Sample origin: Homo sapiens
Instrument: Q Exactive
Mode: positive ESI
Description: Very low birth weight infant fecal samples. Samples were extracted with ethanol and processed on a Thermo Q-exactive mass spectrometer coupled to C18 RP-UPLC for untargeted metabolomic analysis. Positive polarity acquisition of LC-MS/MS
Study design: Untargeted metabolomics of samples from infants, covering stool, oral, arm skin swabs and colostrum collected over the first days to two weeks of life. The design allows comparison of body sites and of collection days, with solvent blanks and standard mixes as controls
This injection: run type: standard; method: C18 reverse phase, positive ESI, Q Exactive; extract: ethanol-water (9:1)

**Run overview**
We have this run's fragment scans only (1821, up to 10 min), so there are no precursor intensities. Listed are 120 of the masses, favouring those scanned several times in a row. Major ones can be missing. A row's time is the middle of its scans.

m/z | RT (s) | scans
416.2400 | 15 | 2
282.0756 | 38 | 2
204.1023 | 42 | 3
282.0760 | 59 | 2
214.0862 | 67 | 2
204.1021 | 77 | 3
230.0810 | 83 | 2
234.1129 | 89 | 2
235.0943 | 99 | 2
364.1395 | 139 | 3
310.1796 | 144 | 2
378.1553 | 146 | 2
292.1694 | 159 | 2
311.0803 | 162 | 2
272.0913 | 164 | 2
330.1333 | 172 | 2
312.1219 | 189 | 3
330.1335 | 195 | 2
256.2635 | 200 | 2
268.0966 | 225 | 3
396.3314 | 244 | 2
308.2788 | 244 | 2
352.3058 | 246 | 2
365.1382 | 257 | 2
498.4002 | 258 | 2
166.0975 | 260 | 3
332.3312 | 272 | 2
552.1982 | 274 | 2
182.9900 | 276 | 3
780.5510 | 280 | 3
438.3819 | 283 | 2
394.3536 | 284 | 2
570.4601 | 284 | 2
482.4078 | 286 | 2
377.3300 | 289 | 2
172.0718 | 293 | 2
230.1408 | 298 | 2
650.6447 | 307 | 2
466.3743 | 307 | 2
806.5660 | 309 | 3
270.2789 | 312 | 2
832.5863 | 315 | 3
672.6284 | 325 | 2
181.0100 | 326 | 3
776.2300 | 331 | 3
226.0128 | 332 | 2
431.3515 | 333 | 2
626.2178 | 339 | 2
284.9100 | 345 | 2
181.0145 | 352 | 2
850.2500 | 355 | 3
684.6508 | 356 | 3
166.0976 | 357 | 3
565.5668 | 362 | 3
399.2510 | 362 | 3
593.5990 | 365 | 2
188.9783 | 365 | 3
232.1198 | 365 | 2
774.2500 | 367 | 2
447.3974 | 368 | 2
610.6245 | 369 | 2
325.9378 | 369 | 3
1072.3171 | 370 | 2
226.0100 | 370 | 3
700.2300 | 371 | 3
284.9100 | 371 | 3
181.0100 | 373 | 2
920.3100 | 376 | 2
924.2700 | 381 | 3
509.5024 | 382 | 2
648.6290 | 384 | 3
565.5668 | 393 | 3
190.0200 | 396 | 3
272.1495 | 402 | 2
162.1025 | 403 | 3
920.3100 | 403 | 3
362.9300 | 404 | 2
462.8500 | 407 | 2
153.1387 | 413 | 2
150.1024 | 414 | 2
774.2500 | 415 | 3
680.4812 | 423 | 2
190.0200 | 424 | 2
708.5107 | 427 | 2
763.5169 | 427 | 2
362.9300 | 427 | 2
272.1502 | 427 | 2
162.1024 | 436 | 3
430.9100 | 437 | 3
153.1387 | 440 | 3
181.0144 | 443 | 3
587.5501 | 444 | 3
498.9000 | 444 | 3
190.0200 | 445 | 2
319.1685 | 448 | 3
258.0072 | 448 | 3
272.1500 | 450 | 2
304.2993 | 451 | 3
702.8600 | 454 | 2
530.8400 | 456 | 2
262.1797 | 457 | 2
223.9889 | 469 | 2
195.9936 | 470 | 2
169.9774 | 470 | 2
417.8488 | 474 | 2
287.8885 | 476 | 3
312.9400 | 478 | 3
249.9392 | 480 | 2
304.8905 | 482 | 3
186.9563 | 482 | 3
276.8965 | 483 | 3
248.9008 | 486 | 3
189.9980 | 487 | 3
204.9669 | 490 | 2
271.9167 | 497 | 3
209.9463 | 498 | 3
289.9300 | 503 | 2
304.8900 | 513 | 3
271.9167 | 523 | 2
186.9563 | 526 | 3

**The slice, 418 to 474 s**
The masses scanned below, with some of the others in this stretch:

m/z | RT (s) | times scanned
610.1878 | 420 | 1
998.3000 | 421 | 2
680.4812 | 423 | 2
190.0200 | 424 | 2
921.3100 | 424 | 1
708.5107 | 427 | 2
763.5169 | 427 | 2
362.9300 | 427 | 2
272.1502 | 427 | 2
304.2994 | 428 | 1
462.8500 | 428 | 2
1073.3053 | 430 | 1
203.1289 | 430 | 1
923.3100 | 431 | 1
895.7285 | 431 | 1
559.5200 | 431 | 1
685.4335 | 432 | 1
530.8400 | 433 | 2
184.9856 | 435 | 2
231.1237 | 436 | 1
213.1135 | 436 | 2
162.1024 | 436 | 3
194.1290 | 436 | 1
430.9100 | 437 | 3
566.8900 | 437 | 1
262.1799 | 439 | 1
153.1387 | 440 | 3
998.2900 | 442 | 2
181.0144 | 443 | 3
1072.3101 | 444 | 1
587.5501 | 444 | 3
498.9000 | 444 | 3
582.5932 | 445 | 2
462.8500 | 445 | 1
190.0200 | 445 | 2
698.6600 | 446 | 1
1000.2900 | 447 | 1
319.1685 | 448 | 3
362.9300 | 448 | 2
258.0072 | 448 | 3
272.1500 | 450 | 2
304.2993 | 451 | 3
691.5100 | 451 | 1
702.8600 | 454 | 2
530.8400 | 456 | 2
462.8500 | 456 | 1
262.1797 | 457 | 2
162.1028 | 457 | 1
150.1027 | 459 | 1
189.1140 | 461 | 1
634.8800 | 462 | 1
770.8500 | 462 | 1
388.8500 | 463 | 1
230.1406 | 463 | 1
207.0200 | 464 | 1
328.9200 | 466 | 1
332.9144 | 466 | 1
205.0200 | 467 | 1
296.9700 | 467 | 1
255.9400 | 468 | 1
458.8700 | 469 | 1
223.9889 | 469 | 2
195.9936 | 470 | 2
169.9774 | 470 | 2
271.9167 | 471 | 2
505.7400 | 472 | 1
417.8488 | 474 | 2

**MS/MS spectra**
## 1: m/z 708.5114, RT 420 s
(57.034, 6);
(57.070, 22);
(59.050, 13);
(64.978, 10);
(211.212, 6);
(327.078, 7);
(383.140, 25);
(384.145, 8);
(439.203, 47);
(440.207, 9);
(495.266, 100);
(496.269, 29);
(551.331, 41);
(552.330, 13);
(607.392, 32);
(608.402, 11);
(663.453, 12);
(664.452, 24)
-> Mass differences fit C2H7N to 663.453. By mass alone: 59.050 C3H7O+, 57.070 C4H9+, 57.034 C3H5O+. Tentative formulas, best first: C37H76NO7P2+ 0.12.

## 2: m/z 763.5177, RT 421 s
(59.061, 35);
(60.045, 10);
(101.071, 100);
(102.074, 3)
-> By mass alone: 101.071 C4H9N2O+, 60.045 C2H6NO+, 59.061 C2H7N2+.

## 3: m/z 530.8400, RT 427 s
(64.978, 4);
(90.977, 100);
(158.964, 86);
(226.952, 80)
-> Likely salt cluster ion: C5H9O12Cl2Na7K+. (p = 0.85)

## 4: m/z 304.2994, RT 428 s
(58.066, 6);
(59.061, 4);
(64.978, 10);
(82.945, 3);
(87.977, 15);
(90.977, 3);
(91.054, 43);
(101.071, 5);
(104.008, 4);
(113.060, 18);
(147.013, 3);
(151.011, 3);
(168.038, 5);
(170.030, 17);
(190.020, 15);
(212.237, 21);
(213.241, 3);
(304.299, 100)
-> [M]+ of C21H38N: Benzododecinium, CCCCCCCCCCCC[N+](C)(C)Cc1ccccc1, or an isomer much like it.

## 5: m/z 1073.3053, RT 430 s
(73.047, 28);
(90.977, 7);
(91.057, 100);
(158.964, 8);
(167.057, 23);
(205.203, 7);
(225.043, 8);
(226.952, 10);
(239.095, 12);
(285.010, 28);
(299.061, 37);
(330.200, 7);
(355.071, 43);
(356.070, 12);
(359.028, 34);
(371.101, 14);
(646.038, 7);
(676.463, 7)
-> Reads as siloxane background ion. (p = 0.95)

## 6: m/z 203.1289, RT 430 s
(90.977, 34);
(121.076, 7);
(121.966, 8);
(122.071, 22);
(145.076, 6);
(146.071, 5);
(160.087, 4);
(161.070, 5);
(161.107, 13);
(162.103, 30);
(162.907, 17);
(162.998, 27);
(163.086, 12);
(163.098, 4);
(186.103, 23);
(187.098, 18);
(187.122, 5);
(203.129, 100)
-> The ion is C11H15N4+. Another ion of the same compound would help confirm this. (p = 0.94).
Fragment ions:
  121.076: C7H9N2+ loss of C4H6N2
  122.071: C6H8N3+ loss of C5H7N
  145.076: C9H9N2+ loss of C2H6N2
  146.071: C8H8N3+ loss of C3H7N
  160.087: C9H10N3+ loss of C2H5N
  161.107: C10H13N2+ loss of CH2N2
  162.103: C9H12N3+ loss of C2H3N
  163.098: C8H11N4+ loss of C3H4
  186.103: C11H12N3+ loss of NH3
  187.098: C10H11N4+ loss of CH4
  203.129: precursor

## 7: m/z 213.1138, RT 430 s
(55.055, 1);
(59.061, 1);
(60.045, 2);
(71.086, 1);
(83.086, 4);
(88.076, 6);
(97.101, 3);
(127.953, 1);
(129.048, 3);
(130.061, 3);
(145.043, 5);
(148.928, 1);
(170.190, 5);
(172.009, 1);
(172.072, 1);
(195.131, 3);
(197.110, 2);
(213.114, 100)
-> Tentative composition C12H13N4+. Another ion of the same compound would help confirm this.

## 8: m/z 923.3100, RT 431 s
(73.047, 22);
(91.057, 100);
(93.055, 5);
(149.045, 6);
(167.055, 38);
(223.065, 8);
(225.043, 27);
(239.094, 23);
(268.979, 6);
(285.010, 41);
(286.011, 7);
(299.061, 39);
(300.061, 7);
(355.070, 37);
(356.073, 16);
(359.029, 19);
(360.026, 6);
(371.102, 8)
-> Reads as siloxane background ion. (p = 0.95)

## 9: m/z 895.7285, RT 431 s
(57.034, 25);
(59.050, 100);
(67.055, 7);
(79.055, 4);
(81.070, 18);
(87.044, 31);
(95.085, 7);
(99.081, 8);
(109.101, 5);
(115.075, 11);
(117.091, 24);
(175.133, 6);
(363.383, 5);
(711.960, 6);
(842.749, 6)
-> Tentative composition C55H100NaO7+. The call may need more than this one scan. (p = 0.51).
Fragment ions:
  57.034: C3H5O+
  59.050: C3H7O+
  67.055: C5H7+
  79.055: C6H7+
  81.070: C6H9+
  87.044: C4H7O2+
  95.085: C7H11+
  99.081: C6H11O+
  109.101: C8H13+
  115.075: C6H11O2+
  117.091: C6H13O2+
  175.133: C9H19O3+

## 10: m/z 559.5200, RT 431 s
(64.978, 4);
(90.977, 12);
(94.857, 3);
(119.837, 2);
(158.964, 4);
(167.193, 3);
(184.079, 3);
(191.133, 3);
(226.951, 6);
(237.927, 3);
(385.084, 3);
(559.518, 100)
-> The ion is C34H68N2NaO2+. Another ion of the same compound would help confirm this.

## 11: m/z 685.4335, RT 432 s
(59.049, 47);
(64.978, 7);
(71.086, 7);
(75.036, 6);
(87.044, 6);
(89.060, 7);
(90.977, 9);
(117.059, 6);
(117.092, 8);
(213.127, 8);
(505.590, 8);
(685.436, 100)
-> [M+Na]+ of C42H63O4P, probably Tris(2,4-di-tert-butylphenyl)phosphate, CC(C)(C)c1ccc(OP(=O)(Oc2ccc(C(C)(C)C)cc2C(C)(C)C)Oc2ccc(C(C)(C)C)cc2C(C)(C)C)c(C(C)(C)C)c1. (p = 0.75). Class: Organic phosphoric acids and derivatives. Another ion of the same compound would help confirm this.
Fragment ions:
  59.049: C3H7O+
  71.086: C5H11+
  685.436: precursor

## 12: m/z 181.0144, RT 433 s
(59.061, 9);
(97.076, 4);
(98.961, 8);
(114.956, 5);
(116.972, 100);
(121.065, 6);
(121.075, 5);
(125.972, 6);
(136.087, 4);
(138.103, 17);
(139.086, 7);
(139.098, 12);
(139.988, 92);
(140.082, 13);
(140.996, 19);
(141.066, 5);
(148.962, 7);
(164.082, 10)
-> Likely nickel adduct ion: NiC6H9N3+. (p = 0.54)

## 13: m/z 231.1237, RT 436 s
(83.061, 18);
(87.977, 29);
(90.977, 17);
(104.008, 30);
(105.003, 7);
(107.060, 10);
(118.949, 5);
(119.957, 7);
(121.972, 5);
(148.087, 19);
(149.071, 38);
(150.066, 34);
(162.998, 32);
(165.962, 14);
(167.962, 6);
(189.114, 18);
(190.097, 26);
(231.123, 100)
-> Tentative composition C12H15N4O+. The call may need more than this one scan. (p = 0.75).
Fragment ions:
  83.061: C4H7N2+
  107.060: C6H7N2+
  148.087: C8H10N3+ loss of C4H5NO
  149.071: C8H9N2O+ loss of C4H6N2
  150.066: C7H8N3O+ loss of C5H7N
  189.114: C10H13N4+ loss of C2H2O
  190.097: C10H12N3O+ loss of C2H3N
  231.123: precursor

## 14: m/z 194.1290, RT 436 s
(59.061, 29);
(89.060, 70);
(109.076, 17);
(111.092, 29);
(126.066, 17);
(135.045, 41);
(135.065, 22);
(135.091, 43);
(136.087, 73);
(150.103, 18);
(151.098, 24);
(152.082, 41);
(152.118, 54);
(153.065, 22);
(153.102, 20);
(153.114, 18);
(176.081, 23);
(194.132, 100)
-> Mass differences fit C2H2O to 152.118, C3H6 to 152.082, C5H8 to 126.066. By mass alone: 111.092 C6H11N2+, 109.076 C6H9N2+, 59.061 C2H7N2+.

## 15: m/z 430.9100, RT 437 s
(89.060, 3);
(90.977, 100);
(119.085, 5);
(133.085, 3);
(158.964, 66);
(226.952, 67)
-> Reads as salt cluster ion. (p = 0.80)

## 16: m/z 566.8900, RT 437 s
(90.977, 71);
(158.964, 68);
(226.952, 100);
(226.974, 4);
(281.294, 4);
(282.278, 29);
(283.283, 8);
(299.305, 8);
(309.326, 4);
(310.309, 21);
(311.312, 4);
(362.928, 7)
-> Reads as salt cluster ion. (p = 0.82)

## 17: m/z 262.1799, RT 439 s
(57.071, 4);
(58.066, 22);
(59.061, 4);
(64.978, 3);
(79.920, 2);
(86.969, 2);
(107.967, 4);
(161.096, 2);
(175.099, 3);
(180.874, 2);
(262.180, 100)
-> The ion is C16H24NO2+. This scan alone may not settle the call. (p = 0.97).
Fragment ions:
  57.071: C4H9+
  58.066: C3H8N+
  161.096: C11H13O+
  262.180: precursor

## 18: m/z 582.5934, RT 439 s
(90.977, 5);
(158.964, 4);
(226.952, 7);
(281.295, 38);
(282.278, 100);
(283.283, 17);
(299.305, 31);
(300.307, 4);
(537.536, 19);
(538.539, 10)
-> [M+NH4]+ of C36H72N2O2; a weak lead is N-[2-(hexadecanoylamino)ethyl]octadecanamide, CCCCCCCCCCCCCCCCCC(=O)NCCNC(=O)CCCCCCCCCCCCCCC or something close to it. (p = 0.51).
Fragment ions:
  281.295: C18H37N2+
  282.278: C18H36NO+
  299.305: C18H39N2O+
  537.536: C34H69N2O2+ loss of C2H7N
Structure candidates for C36H72N2O2 [M+NH4]+, most likely first:
  N-[2-(hexadecanoylamino)ethyl]octadecanamide, CCCCCCCCCCCCCCCCCC(=O)NCCNC(=O)CCCCCCCCCCCCCCC, p=42%
  something else, p=58%

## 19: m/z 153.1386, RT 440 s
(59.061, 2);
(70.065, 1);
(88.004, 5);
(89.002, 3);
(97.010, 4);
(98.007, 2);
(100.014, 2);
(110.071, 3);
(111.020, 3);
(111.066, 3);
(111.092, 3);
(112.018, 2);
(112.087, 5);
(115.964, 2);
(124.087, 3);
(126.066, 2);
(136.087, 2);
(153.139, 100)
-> Tentative composition C9H17N2+. This scan alone may not settle the call.

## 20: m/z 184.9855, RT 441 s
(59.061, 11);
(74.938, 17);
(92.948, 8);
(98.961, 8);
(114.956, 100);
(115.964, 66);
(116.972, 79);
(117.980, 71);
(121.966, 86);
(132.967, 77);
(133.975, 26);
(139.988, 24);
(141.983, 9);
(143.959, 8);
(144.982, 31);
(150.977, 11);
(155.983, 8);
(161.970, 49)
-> Reads as inorganic or metal-containing ion. (p = 0.80)

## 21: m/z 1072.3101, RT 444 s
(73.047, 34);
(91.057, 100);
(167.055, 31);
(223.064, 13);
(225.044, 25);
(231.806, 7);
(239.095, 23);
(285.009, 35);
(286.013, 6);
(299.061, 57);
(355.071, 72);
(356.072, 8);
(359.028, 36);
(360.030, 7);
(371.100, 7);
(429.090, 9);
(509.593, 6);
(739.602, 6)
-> Reads as siloxane background ion. (p = 0.95)

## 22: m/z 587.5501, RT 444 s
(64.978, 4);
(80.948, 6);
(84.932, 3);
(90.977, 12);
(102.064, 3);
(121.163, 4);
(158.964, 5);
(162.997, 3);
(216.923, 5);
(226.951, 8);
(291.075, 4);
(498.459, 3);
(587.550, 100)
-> Elutes with scan 18, and together they fit one molecule, C36H72N2O2, as [M+NH4]+ there and [M+Na]+ here. So this ion is probably C36H72N2NaO2+.

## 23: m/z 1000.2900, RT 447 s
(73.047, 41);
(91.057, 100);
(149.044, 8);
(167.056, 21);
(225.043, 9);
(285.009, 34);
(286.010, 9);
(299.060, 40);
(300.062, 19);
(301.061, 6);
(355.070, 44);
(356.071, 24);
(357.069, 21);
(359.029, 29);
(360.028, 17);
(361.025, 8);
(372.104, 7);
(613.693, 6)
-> Reads as siloxane background ion. (p = 0.95)

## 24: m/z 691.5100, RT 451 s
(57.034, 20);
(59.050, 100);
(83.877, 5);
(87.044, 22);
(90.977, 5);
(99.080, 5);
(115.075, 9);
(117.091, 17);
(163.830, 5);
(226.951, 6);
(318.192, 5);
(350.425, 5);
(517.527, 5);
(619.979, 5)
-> By mass alone: 87.044 C4H7O2+, 59.050 C3H7O+, 57.034 C3H5O+.

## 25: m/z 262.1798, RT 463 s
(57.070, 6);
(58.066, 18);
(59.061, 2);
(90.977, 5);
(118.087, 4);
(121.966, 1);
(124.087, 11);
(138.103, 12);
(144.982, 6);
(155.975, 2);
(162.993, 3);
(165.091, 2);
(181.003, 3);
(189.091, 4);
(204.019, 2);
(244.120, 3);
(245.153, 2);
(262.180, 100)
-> The ion is C16H24NO2+. This scan alone may not settle the call. (p = 0.98).
Fragment ions:
  57.070: C4H9+
  58.066: C3H8N+
  118.087: C5H12NO2+
  165.091: C10H13O2+ loss of C6H11N
  189.091: C12H13O2+ loss of C4H11N
  245.153: C16H21O2+ loss of NH3
  262.180: precursor

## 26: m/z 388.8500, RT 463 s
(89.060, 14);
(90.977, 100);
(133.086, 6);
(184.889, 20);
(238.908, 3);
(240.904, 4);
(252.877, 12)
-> Reads as inorganic or metal-containing ion. This scan alone may not settle the call. (p = 0.75)

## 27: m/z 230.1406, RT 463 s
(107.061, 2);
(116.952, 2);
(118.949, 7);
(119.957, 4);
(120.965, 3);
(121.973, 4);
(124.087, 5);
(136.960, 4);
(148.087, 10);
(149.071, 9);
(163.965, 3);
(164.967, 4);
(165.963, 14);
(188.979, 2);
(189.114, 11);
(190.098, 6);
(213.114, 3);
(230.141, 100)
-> Tentative composition C12H16N5+.

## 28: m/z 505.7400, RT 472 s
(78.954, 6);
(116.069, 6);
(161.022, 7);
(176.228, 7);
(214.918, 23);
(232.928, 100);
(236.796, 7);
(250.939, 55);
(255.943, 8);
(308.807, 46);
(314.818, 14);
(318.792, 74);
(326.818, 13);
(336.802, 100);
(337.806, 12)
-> Reads as inorganic or metal-containing ion. (p = 0.80)

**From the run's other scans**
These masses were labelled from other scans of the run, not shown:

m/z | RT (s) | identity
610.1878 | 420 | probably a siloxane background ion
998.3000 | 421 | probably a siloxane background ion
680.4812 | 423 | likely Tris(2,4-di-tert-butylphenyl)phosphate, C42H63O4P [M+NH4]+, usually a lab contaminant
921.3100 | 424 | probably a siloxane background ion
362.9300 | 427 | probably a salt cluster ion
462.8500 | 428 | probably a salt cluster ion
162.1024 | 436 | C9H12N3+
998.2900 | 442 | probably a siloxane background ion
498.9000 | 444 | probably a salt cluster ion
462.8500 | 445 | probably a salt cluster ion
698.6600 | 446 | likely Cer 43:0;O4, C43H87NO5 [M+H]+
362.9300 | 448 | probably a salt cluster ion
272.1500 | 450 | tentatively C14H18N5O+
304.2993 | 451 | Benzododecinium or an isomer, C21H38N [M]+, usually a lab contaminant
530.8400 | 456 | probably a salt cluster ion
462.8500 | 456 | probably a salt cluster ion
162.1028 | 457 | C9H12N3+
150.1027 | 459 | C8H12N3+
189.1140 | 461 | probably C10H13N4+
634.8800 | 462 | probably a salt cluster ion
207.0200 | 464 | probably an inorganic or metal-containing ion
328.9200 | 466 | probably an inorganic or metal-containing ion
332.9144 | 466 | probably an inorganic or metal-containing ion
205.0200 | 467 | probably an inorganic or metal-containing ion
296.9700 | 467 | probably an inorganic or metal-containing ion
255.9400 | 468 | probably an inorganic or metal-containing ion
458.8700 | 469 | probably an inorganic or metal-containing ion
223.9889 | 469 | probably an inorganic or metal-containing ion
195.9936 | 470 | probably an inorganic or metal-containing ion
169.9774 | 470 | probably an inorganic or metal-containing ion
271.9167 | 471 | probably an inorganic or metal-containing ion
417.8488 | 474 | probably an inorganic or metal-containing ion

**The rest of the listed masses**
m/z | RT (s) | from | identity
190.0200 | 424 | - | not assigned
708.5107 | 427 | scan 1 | not assigned
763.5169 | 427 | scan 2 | not assigned
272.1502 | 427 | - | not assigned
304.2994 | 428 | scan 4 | likely Benzododecinium or an isomer, C21H38N [M]+, usually a lab contaminant
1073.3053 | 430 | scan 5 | probably a siloxane background ion
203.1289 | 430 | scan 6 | probably C11H15N4+
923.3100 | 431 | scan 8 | probably a siloxane background ion
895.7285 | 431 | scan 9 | tentatively C55H100NaO7+
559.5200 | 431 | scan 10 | probably C34H68N2NaO2+
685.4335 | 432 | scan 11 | likely Tris(2,4-di-tert-butylphenyl)phosphate, C42H63O4P [M+Na]+, usually a lab contaminant
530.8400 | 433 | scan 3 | probably a salt cluster ion
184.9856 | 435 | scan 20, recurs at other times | probably an inorganic or metal-containing ion (perhaps background, or a peak's tail)
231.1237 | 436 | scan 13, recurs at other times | tentatively C12H15N4O+ (perhaps background, or a peak's tail)
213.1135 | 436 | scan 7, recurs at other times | tentatively C12H13N4+ (perhaps background, or a peak's tail)
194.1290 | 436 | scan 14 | not assigned
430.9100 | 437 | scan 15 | probably a salt cluster ion
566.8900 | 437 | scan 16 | probably a salt cluster ion
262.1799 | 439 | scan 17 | probably C16H24NO2+
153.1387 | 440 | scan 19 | tentatively C9H17N2+
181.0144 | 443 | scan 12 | probably a nickel adduct ion
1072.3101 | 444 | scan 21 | probably a siloxane background ion
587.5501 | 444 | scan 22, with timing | probably [M+Na]+ of the molecule that gives 582.5932 (tentatively N-[2-(hexadecanoylamino)ethyl]octadecanamide or an isomer), usually a lab contaminant
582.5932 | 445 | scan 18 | tentatively N-[2-(hexadecanoylamino)ethyl]octadecanamide or an isomer, C36H72N2O2 [M+NH4]+, usually a lab contaminant
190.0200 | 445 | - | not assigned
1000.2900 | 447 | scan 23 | probably a siloxane background ion
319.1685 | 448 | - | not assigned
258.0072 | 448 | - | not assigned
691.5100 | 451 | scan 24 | not assigned
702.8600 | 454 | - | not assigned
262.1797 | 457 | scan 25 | probably C16H24NO2+
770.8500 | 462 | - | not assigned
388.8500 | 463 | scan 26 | probably an inorganic or metal-containing ion
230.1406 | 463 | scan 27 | tentatively C12H16N5+
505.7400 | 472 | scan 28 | probably an inorganic or metal-containing ion

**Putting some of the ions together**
- At 445 s, 2 masses probably come from one molecule, tentatively N-[2-(hexadecanoylamino)ethyl]octadecanamide or an isomer (C36H72N2O2), usually a lab contaminant: 582.5932 [M+NH4]+ and 587.5501 [M+Na]+.